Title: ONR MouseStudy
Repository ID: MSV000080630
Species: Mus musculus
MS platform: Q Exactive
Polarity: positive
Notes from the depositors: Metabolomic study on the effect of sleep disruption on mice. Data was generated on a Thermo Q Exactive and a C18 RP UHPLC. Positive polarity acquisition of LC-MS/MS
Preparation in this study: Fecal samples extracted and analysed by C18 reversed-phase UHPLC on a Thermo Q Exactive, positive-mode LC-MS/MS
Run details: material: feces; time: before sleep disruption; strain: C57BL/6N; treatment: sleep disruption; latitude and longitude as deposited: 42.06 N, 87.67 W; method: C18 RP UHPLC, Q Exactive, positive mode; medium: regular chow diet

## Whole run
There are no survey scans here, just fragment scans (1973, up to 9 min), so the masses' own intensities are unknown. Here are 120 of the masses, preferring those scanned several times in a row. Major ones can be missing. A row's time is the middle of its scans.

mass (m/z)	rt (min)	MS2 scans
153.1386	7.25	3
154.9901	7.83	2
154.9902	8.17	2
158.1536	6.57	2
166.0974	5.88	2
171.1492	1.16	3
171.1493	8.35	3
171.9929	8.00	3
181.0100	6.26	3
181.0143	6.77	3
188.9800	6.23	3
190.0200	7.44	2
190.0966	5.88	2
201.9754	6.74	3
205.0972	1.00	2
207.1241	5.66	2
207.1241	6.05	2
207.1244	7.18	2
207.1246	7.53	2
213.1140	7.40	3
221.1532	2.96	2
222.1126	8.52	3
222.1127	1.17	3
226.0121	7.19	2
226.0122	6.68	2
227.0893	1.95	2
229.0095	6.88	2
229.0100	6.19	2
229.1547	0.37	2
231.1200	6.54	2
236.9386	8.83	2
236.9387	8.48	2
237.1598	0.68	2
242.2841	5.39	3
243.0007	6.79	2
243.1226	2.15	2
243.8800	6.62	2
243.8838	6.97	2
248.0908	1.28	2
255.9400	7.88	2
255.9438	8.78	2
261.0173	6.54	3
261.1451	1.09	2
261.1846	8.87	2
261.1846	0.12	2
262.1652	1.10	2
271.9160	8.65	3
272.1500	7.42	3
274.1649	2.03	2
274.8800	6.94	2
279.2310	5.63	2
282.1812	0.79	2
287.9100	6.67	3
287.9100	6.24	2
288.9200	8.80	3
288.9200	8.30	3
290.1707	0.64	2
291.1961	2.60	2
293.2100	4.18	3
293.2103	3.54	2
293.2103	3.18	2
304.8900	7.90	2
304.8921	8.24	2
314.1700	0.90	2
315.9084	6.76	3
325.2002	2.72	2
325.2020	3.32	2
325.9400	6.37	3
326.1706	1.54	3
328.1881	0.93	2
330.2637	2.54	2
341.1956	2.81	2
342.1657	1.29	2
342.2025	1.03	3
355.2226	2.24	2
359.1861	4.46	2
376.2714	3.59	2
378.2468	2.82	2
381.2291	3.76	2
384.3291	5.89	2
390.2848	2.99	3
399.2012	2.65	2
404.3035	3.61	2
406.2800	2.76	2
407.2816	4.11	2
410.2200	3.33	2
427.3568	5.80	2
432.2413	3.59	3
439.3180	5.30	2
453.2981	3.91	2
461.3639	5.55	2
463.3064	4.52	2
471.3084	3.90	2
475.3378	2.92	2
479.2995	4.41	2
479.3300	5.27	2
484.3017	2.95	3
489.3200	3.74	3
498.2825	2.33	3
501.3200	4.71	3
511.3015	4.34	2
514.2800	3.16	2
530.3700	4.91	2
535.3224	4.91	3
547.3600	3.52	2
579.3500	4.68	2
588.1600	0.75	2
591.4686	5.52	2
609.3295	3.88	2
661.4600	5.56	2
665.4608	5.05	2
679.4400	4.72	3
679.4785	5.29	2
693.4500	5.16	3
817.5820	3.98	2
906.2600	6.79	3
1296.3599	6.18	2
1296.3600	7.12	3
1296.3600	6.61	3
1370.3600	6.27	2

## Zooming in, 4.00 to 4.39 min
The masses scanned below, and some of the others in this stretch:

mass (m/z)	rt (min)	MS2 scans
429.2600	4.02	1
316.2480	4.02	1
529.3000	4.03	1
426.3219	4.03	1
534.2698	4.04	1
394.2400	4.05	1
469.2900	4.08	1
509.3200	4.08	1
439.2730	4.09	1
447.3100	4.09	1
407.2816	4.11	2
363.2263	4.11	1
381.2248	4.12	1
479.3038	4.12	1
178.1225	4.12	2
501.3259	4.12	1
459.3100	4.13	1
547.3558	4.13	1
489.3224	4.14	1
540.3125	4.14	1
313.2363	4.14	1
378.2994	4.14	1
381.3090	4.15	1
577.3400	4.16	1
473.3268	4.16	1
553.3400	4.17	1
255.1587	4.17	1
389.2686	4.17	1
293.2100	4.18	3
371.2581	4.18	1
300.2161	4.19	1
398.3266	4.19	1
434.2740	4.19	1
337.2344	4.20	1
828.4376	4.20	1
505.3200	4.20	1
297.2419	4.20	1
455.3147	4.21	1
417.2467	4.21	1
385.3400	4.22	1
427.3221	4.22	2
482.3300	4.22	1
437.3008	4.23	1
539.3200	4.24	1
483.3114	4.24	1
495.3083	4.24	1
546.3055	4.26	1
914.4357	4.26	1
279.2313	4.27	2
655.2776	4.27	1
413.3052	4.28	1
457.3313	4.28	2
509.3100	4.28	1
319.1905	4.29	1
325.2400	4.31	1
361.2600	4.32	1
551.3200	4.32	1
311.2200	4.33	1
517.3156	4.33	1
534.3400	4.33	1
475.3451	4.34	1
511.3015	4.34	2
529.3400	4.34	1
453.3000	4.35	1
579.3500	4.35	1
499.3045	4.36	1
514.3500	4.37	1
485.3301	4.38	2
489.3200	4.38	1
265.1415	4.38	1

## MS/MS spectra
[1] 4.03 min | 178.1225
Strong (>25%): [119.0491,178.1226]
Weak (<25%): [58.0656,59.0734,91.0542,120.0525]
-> The ion is C11H16NO+. Confidence 1.00. Class: Benzene and substituted derivatives.
Annotated peaks:
  178.1226 = precursor
  119.0491 = C8H7O+
  91.0542 = C7H7+
  58.0656 = C3H8N+
Ranked candidates for C11H16NO [M]+:
  (3-formylphenyl)methyl-trimethylazanium, C[N+](C)(C)Cc1cccc(C=O)c1 (34%)
  (2-formylphenyl)methyl-trimethylazanium, C[N+](C)(C)Cc1ccccc1C=O (27%)
  trimethyl(phenacyl)azanium, C[N+](C)(C)CC(=O)c1ccccc1 (16%)
  (4-formylphenyl)methyl-trimethylazanium, C[N+](C)(C)Cc1ccc(C=O)cc1 (4%)
  not listed (19%)

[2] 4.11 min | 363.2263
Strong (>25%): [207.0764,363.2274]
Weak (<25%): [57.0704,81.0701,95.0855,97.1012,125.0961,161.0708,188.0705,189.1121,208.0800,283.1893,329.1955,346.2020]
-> Level 4: C20H30N2O4 | [M+H]+.
Annotated peaks:
  363.2274 = precursor
  346.2020 = C20H28NO4+
  283.1893 = C16H27O4+
  207.0764 = C10H11N2O3+
  189.1121 = C9H17O4+
  188.0705 = C11H10NO2+
  161.0708 = C9H9N2O+
  125.0961 = C8H13O+
  97.1012 = C7H13+
  95.0855 = C7H11+
  81.0701 = C6H9+
  57.0704 = C4H9+

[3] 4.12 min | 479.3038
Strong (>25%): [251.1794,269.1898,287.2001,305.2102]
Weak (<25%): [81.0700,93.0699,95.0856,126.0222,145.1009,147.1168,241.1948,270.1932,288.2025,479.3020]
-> Ion C27H43O7+, likely [M+H]+ of C27H42O7; structure open. Confidence 0.98. Class: Steroids and steroid derivatives.
Annotated peaks:
  479.3020 = precursor
  305.2102 = C19H29O3+
  287.2001 = C19H27O2+
  269.1898 = C19H25O+
  251.1794 = C19H23+
  241.1948 = C18H25+
  147.1168 = C11H15+
  145.1009 = C11H13+
  95.0856 = C7H11+
  93.0699 = C7H9+
  81.0700 = C6H9+

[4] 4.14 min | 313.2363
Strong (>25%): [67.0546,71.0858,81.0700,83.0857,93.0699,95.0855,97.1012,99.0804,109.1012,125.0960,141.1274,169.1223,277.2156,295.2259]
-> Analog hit: FA 18:2;O | [M+H]+ | delta +15.9949 | +O. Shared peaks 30, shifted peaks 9. That gives C18H32O4 ([M+H]+). The formula is firmer than the structure.
Annotated peaks:
  295.2259 = C18H31O3+
  277.2156 = C18H29O2+
  169.1223 = C10H17O2+
  125.0960 = C8H13O+
  109.1012 = C8H13+
  99.0804 = C6H11O+
  97.1012 = C7H13+
  95.0855 = C7H11+
  93.0699 = C7H9+
  83.0857 = C6H11+
  81.0700 = C6H9+
  71.0858 = C5H11+
  67.0546 = C5H7+

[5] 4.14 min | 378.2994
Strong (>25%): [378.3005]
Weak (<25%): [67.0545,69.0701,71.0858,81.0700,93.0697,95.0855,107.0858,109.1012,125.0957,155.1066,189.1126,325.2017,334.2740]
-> The ion is C23H40NO3+. Confidence 0.99.
Annotated peaks:
  378.3005 = precursor
  334.2740 = C21H36NO2+
  155.1066 = C9H15O2+
  125.0957 = C8H13O+
  109.1012 = C8H13+
  107.0858 = C8H11+
  95.0855 = C7H11+
  93.0697 = C7H9+
  81.0700 = C6H9+
  71.0858 = C5H11+
  69.0701 = C5H9+
  67.0545 = C5H7+

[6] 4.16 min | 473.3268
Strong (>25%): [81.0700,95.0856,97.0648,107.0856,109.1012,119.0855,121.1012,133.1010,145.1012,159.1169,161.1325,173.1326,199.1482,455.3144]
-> The ion is C29H45O5+. Confidence 1.00.
Annotated peaks:
  455.3144 = C29H43O4+
  199.1482 = C15H19+
  173.1326 = C13H17+
  161.1325 = C12H17+
  159.1169 = C12H15+
  145.1012 = C11H13+
  119.0855 = C9H11+
  109.1012 = C8H13+
  107.0856 = C8H11+
  97.0648 = C6H9O+
  95.0856 = C7H11+
  81.0700 = C6H9+

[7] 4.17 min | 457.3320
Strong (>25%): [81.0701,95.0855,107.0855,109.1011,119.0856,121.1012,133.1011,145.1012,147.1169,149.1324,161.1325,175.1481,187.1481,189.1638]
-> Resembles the [M+H]+ spectrum of a known compound (CC(=CCCC(C)C1CCC2(C)C3=CCC4C(C)(C)C(=O)CCC4(C)C3CCC12C)C(=O)O, m/z 455.3520); the precursor differs by +O -CH2. (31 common, 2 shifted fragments) Likely C29H44O4, observed as [M+H]+. The link is tentative.
Annotated peaks:
  189.1638 = C14H21+
  187.1481 = C14H19+
  175.1481 = C13H19+
  161.1325 = C12H17+
  149.1324 = C11H17+
  147.1169 = C11H15+
  145.1012 = C11H13+
  119.0856 = C9H11+
  109.1011 = C8H13+
  107.0855 = C8H11+
  95.0855 = C7H11+
  81.0701 = C6H9+

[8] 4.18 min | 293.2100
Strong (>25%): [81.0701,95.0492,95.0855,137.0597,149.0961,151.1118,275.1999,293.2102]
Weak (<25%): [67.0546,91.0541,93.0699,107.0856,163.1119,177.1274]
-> The ion is C18H29O3+. Confidence 1.00.
Annotated peaks:
  293.2102 = precursor
  275.1999 = C18H27O2+
  177.1274 = C12H17O+
  163.1119 = C11H15O+
  151.1118 = C10H15O+
  149.0961 = C10H13O+
  137.0597 = C8H9O2+
  107.0856 = C8H11+
  95.0855 = C7H11+
  95.0492 = C6H7O+
  93.0699 = C7H9+
  91.0541 = C7H7+
  81.0701 = C6H9+
  67.0546 = C5H7+

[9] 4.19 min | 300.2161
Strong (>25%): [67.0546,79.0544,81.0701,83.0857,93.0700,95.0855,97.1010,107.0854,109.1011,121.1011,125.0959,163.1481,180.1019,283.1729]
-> Ion C16H30NO4+, likely [M+NH4]+ of C16H26O4; structure open. Confidence 0.95.
Annotated peaks:
  163.1481 = C12H19+
  125.0959 = C8H13O+
  109.1011 = C8H13+
  107.0854 = C8H11+
  97.1010 = C7H13+
  95.0855 = C7H11+
  93.0700 = C7H9+
  83.0857 = C6H11+
  81.0701 = C6H9+
  79.0544 = C6H7+
  67.0546 = C5H7+

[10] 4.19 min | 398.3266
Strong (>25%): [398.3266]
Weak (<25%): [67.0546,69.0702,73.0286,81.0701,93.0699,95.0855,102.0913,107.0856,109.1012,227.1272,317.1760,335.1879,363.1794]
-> The ion is C23H44NO4+. Confidence 0.97.
Annotated peaks:
  398.3266 = precursor
  227.1272 = C12H19O4+
  109.1012 = C8H13+
  107.0856 = C8H11+
  102.0913 = C5H12NO+
  95.0855 = C7H11+
  93.0699 = C7H9+
  81.0701 = C6H9+
  73.0286 = C3H5O2+
  69.0702 = C5H9+
  67.0546 = C5H7+

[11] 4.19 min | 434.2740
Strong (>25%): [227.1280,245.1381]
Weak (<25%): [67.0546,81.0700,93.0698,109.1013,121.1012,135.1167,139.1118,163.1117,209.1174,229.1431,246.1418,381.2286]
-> Ion C21H40NO8+, likely [M+NH4]+ of C21H36O8; structure open. Confidence 0.91.
Annotated peaks:
  381.2286 = C21H33O6+
  245.1381 = C12H21O5+
  229.1431 = C12H21O4+
  227.1280 = C12H19O4+
  209.1174 = C12H17O3+
  163.1117 = C11H15O+
  139.1118 = C9H15O+
  135.1167 = C10H15+
  109.1013 = C8H13+
  93.0698 = C7H9+
  81.0700 = C6H9+
  67.0546 = C5H7+

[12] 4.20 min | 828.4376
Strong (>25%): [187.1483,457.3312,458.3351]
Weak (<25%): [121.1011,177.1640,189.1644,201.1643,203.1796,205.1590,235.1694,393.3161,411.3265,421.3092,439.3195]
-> Ion C41H66NO16+, likely [M+NH4]+ of C41H62O16; structure open. Confidence 0.98.
Annotated peaks:
  457.3312 = C29H45O4+
  439.3195 = C29H43O3+
  421.3092 = C29H41O2+
  411.3265 = C28H43O2+
  393.3161 = C28H41O+
  235.1694 = C15H23O2+
  205.1590 = C14H21O+
  203.1796 = C15H23+
  201.1643 = C15H21+
  189.1644 = C14H21+
  187.1483 = C14H19+
  177.1640 = C13H21+

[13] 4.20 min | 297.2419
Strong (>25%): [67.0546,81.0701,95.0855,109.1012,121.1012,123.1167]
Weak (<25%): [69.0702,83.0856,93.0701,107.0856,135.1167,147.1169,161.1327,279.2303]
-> Tentatively the lipid FA 18:1;O2 (C18H34O4, [M+H-H2O]+). Confidence 0.55.
Annotated peaks:
  279.2303 = C18H31O2+
  161.1327 = C12H17+
  147.1169 = C11H15+
  135.1167 = C10H15+
  123.1167 = C9H15+
  109.1012 = C8H13+
  107.0856 = C8H11+
  95.0855 = C7H11+
  93.0701 = C7H9+
  83.0856 = C6H11+
  81.0701 = C6H9+
  69.0702 = C5H9+
  67.0546 = C5H7+

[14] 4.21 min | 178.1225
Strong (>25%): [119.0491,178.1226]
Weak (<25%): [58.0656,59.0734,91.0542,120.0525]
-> The ion is C11H16NO+. Confidence 1.00. Class: Benzene and substituted derivatives.
Annotated peaks:
  178.1226 = precursor
  119.0491 = C8H7O+
  91.0542 = C7H7+
  58.0656 = C3H8N+
Ranked candidates for C11H16NO [M]+:
  (3-formylphenyl)methyl-trimethylazanium, C[N+](C)(C)Cc1cccc(C=O)c1 (34%)
  (2-formylphenyl)methyl-trimethylazanium, C[N+](C)(C)Cc1ccccc1C=O (27%)
  trimethyl(phenacyl)azanium, C[N+](C)(C)CC(=O)c1ccccc1 (16%)
  (4-formylphenyl)methyl-trimethylazanium, C[N+](C)(C)Cc1ccc(C=O)cc1 (4%)
  not listed (19%)

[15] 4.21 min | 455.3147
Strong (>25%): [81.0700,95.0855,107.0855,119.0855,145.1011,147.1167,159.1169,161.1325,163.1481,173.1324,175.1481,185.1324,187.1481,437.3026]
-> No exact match. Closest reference: Asiatic Acid, CC1CCC2(C(=O)O)CCC3(C)C(=CCC4C5(C)CC(O)C(O)C(C)(CO)C5CCC43C)C2C1C ([M+H-H2O]+ 471.3469), shifted by -16.0313 (-CH4). 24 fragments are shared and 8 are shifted. That gives C29H43O4+. The formula is firmer than the structure.
Annotated peaks:
  437.3026 = C29H41O3+
  187.1481 = C14H19+
  185.1324 = C14H17+
  175.1481 = C13H19+
  173.1324 = C13H17+
  163.1481 = C12H19+
  161.1325 = C12H17+
  159.1169 = C12H15+
  147.1167 = C11H15+
  145.1011 = C11H13+
  119.0855 = C9H11+
  107.0855 = C8H11+
  95.0855 = C7H11+
  81.0700 = C6H9+

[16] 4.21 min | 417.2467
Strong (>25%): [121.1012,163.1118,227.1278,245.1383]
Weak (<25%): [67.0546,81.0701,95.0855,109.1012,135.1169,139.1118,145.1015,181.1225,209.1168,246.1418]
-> Comes out with scan 11, and together they fit one molecule, C21H36O8, as [M+NH4]+ there and [M+H]+ here. So this ion is probably C21H37O8+.
Annotated peaks:
  245.1383 = C12H21O5+
  227.1278 = C12H19O4+
  209.1168 = C12H17O3+
  181.1225 = C11H17O2+
  163.1118 = C11H15O+
  145.1015 = C11H13+
  139.1118 = C9H15O+
  135.1169 = C10H15+
  109.1012 = C8H13+
  95.0855 = C7H11+
  81.0701 = C6H9+
  67.0546 = C5H7+
Ranked candidates for C21H36O8 [M+H]+:
  4-O-Methylbotcinolide, CCCCC(O)C=CC(=O)OC1C(C)OC(=O)C(C)C(O)C(C)(OC)C(O)C1C (13%)
  CCCCC(O)C=CC(=O)OC1C(C)OC(C)(C(O)C(C)C(=O)OC)C(O)C1C (7%)
  CCCCCC(O)C=CC(=O)OC1C(C)OC(C)(C(O)C(C)C(=O)O)C(O)C1C (in silico) (4%)
  not listed (76%)

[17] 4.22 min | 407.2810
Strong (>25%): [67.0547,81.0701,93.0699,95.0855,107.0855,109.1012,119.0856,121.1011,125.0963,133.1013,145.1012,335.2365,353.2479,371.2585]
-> Ion C24H39O5+, likely [M+H]+ of C24H38O5; structure open. Confidence 0.92. Class: Steroids and steroid derivatives.
Annotated peaks:
  371.2585 = C24H35O3+
  353.2479 = C24H33O2+
  335.2365 = C24H31O+
  145.1012 = C11H13+
  125.0963 = C8H13O+
  119.0856 = C9H11+
  109.1012 = C8H13+
  107.0855 = C8H11+
  95.0855 = C7H11+
  93.0699 = C7H9+
  81.0701 = C6H9+
  67.0547 = C5H7+
Ranked candidates for C24H38O5 [M+H]+:
  CC(CCC(=O)O)C1CCC2C3C(=O)C(O)C4CC(O)CCC4(C)C3CCC12C (14%)
  3alpha,12beta-Dihydroxy-11-oxo-5beta-cholan-24-oic Acid, CC(CCC(=O)O)C1CCC2C3CCC4CC(O)CCC4(C)C3C(=O)C(O)C12C (6%)
  7-Ketodeoxycholic acid, CC(CCC(=O)O)C1CCC2C3C(=O)CC4CC(O)CCC4(C)C3CC(O)C12C (4%)
  CC(CCC(=O)O)C1CCC2C3CCC4CC(O)CCC4(C)C3CC(=O)OC12C (4%)
  not listed (72%)

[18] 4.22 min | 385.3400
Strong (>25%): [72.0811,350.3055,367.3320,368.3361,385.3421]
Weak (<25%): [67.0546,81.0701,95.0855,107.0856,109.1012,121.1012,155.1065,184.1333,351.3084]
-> Ion C22H45N2O3+, likely [M+H]+ of C22H44N2O3; structure open. Confidence 0.95.
Annotated peaks:
  385.3421 = precursor
  367.3320 = C22H43N2O2+
  350.3055 = C22H40NO2+
  184.1333 = C10H18NO2+
  155.1065 = C9H15O2+
  109.1012 = C8H13+
  107.0856 = C8H11+
  95.0855 = C7H11+
  81.0701 = C6H9+
  72.0811 = C4H10N+
  67.0546 = C5H7+

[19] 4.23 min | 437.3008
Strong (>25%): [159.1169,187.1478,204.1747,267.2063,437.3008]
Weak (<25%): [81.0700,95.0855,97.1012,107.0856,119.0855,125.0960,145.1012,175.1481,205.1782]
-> Level 4: C24H41N2O5+.
Annotated peaks:
  437.3008 = precursor
  267.2063 = C15H27N2O2+
  204.1747 = C14H22N+
  187.1478 = C14H19+
  175.1481 = C13H19+
  159.1169 = C12H15+
  145.1012 = C11H13+
  125.0960 = C8H13O+
  119.0855 = C9H11+
  107.0856 = C8H11+
  97.1012 = C7H13+
  95.0855 = C7H11+
  81.0700 = C6H9+

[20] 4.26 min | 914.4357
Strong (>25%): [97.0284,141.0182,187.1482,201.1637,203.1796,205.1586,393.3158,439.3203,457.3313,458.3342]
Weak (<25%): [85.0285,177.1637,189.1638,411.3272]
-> Ion C44H68NO19+, likely [M+NH4]+ of C44H64O19; structure open. Confidence 0.92.
Annotated peaks:
  457.3313 = C29H45O4+
  439.3203 = C29H43O3+
  411.3272 = C28H43O2+
  393.3158 = C28H41O+
  205.1586 = C14H21O+
  203.1796 = C15H23+
  201.1637 = C15H21+
  189.1638 = C14H21+
  187.1482 = C14H19+
  177.1637 = C13H21+
  141.0182 = C6H5O4+
  97.0284 = C5H5O2+
  85.0285 = C4H5O2+

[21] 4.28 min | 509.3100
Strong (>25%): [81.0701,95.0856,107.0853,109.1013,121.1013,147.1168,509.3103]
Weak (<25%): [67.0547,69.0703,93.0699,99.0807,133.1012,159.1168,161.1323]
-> Low-mass fragments fit 161.1323 C12H17+, 159.1168 C12H15+, 147.1168 C11H15+, 109.1013 C8H13+, 107.0853 C8H11+, 99.0807 C6H11O+, 95.0856 C7H11+, 93.0699 C7H9+, 81.0701 C6H9+, 69.0703 C5H9+, 67.0547 C5H7+.

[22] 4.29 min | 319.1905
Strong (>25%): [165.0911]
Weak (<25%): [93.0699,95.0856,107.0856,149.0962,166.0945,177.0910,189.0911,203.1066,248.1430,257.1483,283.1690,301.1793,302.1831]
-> The ion is C19H27O4+. Confidence 1.00.
Annotated peaks:
  301.1793 = C19H25O3+
  283.1690 = C19H23O2+
  203.1066 = C13H15O2+
  189.0911 = C12H13O2+
  177.0910 = C11H13O2+
  165.0911 = C10H13O2+
  149.0962 = C10H13O+
  107.0856 = C8H11+
  95.0856 = C7H11+
  93.0699 = C7H9+

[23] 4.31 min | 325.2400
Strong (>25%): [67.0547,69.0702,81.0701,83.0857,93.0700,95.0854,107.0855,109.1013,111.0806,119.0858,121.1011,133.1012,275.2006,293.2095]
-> Low-mass fragments fit 119.0858 C9H11+, 109.1013 C8H13+, 107.0855 C8H11+, 95.0854 C7H11+, 93.0700 C7H9+, 83.0857 C6H11+, 81.0701 C6H9+, 69.0702 C5H9+, 67.0547 C5H7+.

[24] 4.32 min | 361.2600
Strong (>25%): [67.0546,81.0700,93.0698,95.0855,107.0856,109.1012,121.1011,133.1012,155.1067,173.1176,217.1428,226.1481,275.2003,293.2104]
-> Ion C19H37O6+, likely [M+H]+ of C19H36O6; structure open. Confidence 0.93. Class: Fatty Acyls.
Annotated peaks:
  293.2104 = C18H29O3+
  275.2003 = C18H27O2+
  217.1428 = C11H21O4+
  173.1176 = C9H17O3+
  155.1067 = C9H15O2+
  109.1012 = C8H13+
  107.0856 = C8H11+
  95.0855 = C7H11+
  93.0698 = C7H9+
  81.0700 = C6H9+
  67.0546 = C5H7+

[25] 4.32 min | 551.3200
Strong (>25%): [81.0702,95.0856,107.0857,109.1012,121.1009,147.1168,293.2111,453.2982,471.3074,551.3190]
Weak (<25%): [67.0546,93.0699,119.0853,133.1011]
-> Low-mass fragments fit 147.1168 C11H15+, 119.0853 C9H11+, 109.1012 C8H13+, 107.0857 C8H11+, 95.0856 C7H11+, 93.0699 C7H9+, 81.0702 C6H9+, 67.0546 C5H7+.

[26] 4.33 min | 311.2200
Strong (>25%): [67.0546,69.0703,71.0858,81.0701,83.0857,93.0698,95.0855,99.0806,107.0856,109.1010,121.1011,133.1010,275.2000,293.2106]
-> The ion is C18H31O4+. Confidence 1.00.
Annotated peaks:
  293.2106 = C18H29O3+
  275.2000 = C18H27O2+
  109.1010 = C8H13+
  107.0856 = C8H11+
  99.0806 = C6H11O+
  95.0855 = C7H11+
  93.0698 = C7H9+
  83.0857 = C6H11+
  81.0701 = C6H9+
  71.0858 = C5H11+
  69.0703 = C5H9+
  67.0546 = C5H7+

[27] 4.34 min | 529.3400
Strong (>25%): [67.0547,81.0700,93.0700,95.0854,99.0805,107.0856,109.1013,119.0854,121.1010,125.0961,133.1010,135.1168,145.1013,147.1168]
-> Low-mass fragments fit 147.1168 C11H15+, 145.1013 C11H13+, 135.1168 C10H15+, 119.0854 C9H11+, 109.1013 C8H13+, 107.0856 C8H11+, 95.0854 C7H11+, 93.0700 C7H9+, 81.0700 C6H9+, 67.0547 C5H7+.

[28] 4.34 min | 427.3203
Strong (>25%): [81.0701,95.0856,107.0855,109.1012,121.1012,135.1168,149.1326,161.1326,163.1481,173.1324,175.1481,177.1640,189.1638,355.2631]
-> The ion is C28H43O3+. Confidence 1.00.
Annotated peaks:
  355.2631 = C24H35O2+
  189.1638 = C14H21+
  177.1640 = C13H21+
  175.1481 = C13H19+
  173.1324 = C13H17+
  163.1481 = C12H19+
  161.1326 = C12H17+
  149.1326 = C11H17+
  135.1168 = C10H15+
  109.1012 = C8H13+
  107.0855 = C8H11+
  95.0856 = C7H11+
  81.0701 = C6H9+

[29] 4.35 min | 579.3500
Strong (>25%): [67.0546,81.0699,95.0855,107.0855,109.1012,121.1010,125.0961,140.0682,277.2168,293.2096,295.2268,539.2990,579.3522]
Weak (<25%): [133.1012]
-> Low-mass fragments fit 109.1012 C8H13+, 107.0855 C8H11+, 95.0855 C7H11+, 81.0699 C6H9+, 67.0546 C5H7+.

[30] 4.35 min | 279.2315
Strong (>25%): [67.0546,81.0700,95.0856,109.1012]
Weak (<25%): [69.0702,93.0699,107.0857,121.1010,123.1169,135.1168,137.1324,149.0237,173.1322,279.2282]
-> Comes out with scan 13, and the two masses fit one molecule, C18H34O4, as [M+H-H2O]+ there and [M+H-2H2O]+ here. The ion is then C18H31O2+.
Annotated peaks:
  137.1324 = C10H17+
  135.1168 = C10H15+
  123.1169 = C9H15+
  109.1012 = C8H13+
  107.0857 = C8H11+
  95.0856 = C7H11+
  93.0699 = C7H9+
  81.0700 = C6H9+
  69.0702 = C5H9+
  67.0546 = C5H7+

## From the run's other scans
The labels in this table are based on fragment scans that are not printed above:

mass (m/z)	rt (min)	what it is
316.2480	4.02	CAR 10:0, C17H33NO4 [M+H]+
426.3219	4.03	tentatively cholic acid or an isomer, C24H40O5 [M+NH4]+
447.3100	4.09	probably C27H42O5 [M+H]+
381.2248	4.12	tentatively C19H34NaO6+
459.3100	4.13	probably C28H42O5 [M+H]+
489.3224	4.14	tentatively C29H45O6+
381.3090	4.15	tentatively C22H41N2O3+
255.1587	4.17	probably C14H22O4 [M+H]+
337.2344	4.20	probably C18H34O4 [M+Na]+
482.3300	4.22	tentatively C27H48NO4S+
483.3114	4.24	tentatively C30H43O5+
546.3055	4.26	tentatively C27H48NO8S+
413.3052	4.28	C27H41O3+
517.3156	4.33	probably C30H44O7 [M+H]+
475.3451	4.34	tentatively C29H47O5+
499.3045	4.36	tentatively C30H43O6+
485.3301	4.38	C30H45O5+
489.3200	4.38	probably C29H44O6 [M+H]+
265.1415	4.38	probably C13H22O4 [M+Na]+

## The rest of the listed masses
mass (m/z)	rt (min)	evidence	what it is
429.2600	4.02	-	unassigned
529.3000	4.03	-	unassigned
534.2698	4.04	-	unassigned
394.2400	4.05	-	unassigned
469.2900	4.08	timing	probably [M+Na]+ of the molecule that gives 447.3100 (C27H42O5)
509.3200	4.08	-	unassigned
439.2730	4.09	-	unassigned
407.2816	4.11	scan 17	probably C24H38O5 [M+H]+
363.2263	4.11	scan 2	probably C20H30N2O4 [M+H]+
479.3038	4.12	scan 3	probably C27H42O7 [M+H]+
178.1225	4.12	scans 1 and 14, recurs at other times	C11H16NO+ (perhaps background, or a peak's tail)
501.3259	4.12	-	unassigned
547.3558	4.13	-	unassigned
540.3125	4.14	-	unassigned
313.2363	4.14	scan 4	probably C18H32O4 [M+H]+
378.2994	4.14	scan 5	C23H40NO3+
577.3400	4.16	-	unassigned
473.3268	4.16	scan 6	C29H45O5+
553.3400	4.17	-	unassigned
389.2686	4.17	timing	probably [M+H-H2O]+ of the molecule that gives 407.2816 (C24H38O5)
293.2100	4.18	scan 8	C18H29O3+
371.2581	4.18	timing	probably [M+H-2H2O]+ of the molecule that gives 407.2816 (C24H38O5)
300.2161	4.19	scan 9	probably C16H26O4 [M+NH4]+
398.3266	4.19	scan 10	C23H44NO4+
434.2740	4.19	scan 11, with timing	probably [M+NH4]+ of the molecule that gives 417.2467 (C21H36O8)
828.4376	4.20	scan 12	probably C41H62O16 [M+NH4]+
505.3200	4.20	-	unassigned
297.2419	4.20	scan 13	tentatively FA 18:1;O2, C18H34O4 [M+H-H2O]+
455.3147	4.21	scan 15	C29H43O4+
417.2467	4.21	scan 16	probably C21H36O8 [M+H]+
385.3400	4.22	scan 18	probably C22H44N2O3 [M+H]+
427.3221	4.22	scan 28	C28H43O3+
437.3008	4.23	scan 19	C24H41N2O5+
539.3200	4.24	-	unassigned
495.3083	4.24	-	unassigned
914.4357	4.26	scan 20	probably C44H64O19 [M+NH4]+
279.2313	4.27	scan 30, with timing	probably [M+H-2H2O]+ of the molecule that gives 297.2419 (tentatively FA 18:1;O2)
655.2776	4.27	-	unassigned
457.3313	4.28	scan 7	probably C29H44O4 [M+H]+
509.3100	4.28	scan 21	unassigned
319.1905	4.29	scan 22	C19H27O4+
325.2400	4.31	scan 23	unassigned
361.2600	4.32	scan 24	probably C19H36O6 [M+H]+
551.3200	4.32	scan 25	unassigned
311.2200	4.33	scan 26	C18H31O4+
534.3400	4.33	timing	probably [M+NH4]+ of the molecule that gives 517.3156 (C30H44O7)
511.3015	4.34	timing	probably [M+Na]+ of the molecule that gives 489.3200 (C29H44O6)
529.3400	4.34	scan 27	unassigned
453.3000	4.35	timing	probably [M+H-2H2O]+ of the molecule that gives 489.3200 (C29H44O6)
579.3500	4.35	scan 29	unassigned
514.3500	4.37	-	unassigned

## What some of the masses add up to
- At 4.09 min, 2 masses probably come from one molecule, C27H42O5: 447.3100 [M+H]+ and 469.2900 [M+Na]+.
- At 4.11 min, 3 masses probably come from one molecule, C24H38O5: 407.2816 [M+H]+, 389.2686 [M+H-H2O]+ and 371.2581 [M+H-2H2O]+.
- At 4.20 min, 2 masses probably come from one molecule, tentatively FA 18:1;O2 (C18H34O4): 297.2419 [M+H-H2O]+ and 279.2313 [M+H-2H2O]+.
- At 4.21 min, 2 masses probably come from one molecule, C21H36O8: 417.2467 [M+H]+ and 434.2740 [M+NH4]+.
- At 4.33 min, 2 masses probably come from one molecule, C30H44O7: 517.3156 [M+H]+ and 534.3400 [M+NH4]+.
- At 4.38 min, 3 masses probably come from one molecule, C29H44O6: 489.3200 [M+H]+, 511.3015 [M+Na]+ and 453.3000 [M+H-2H2O]+.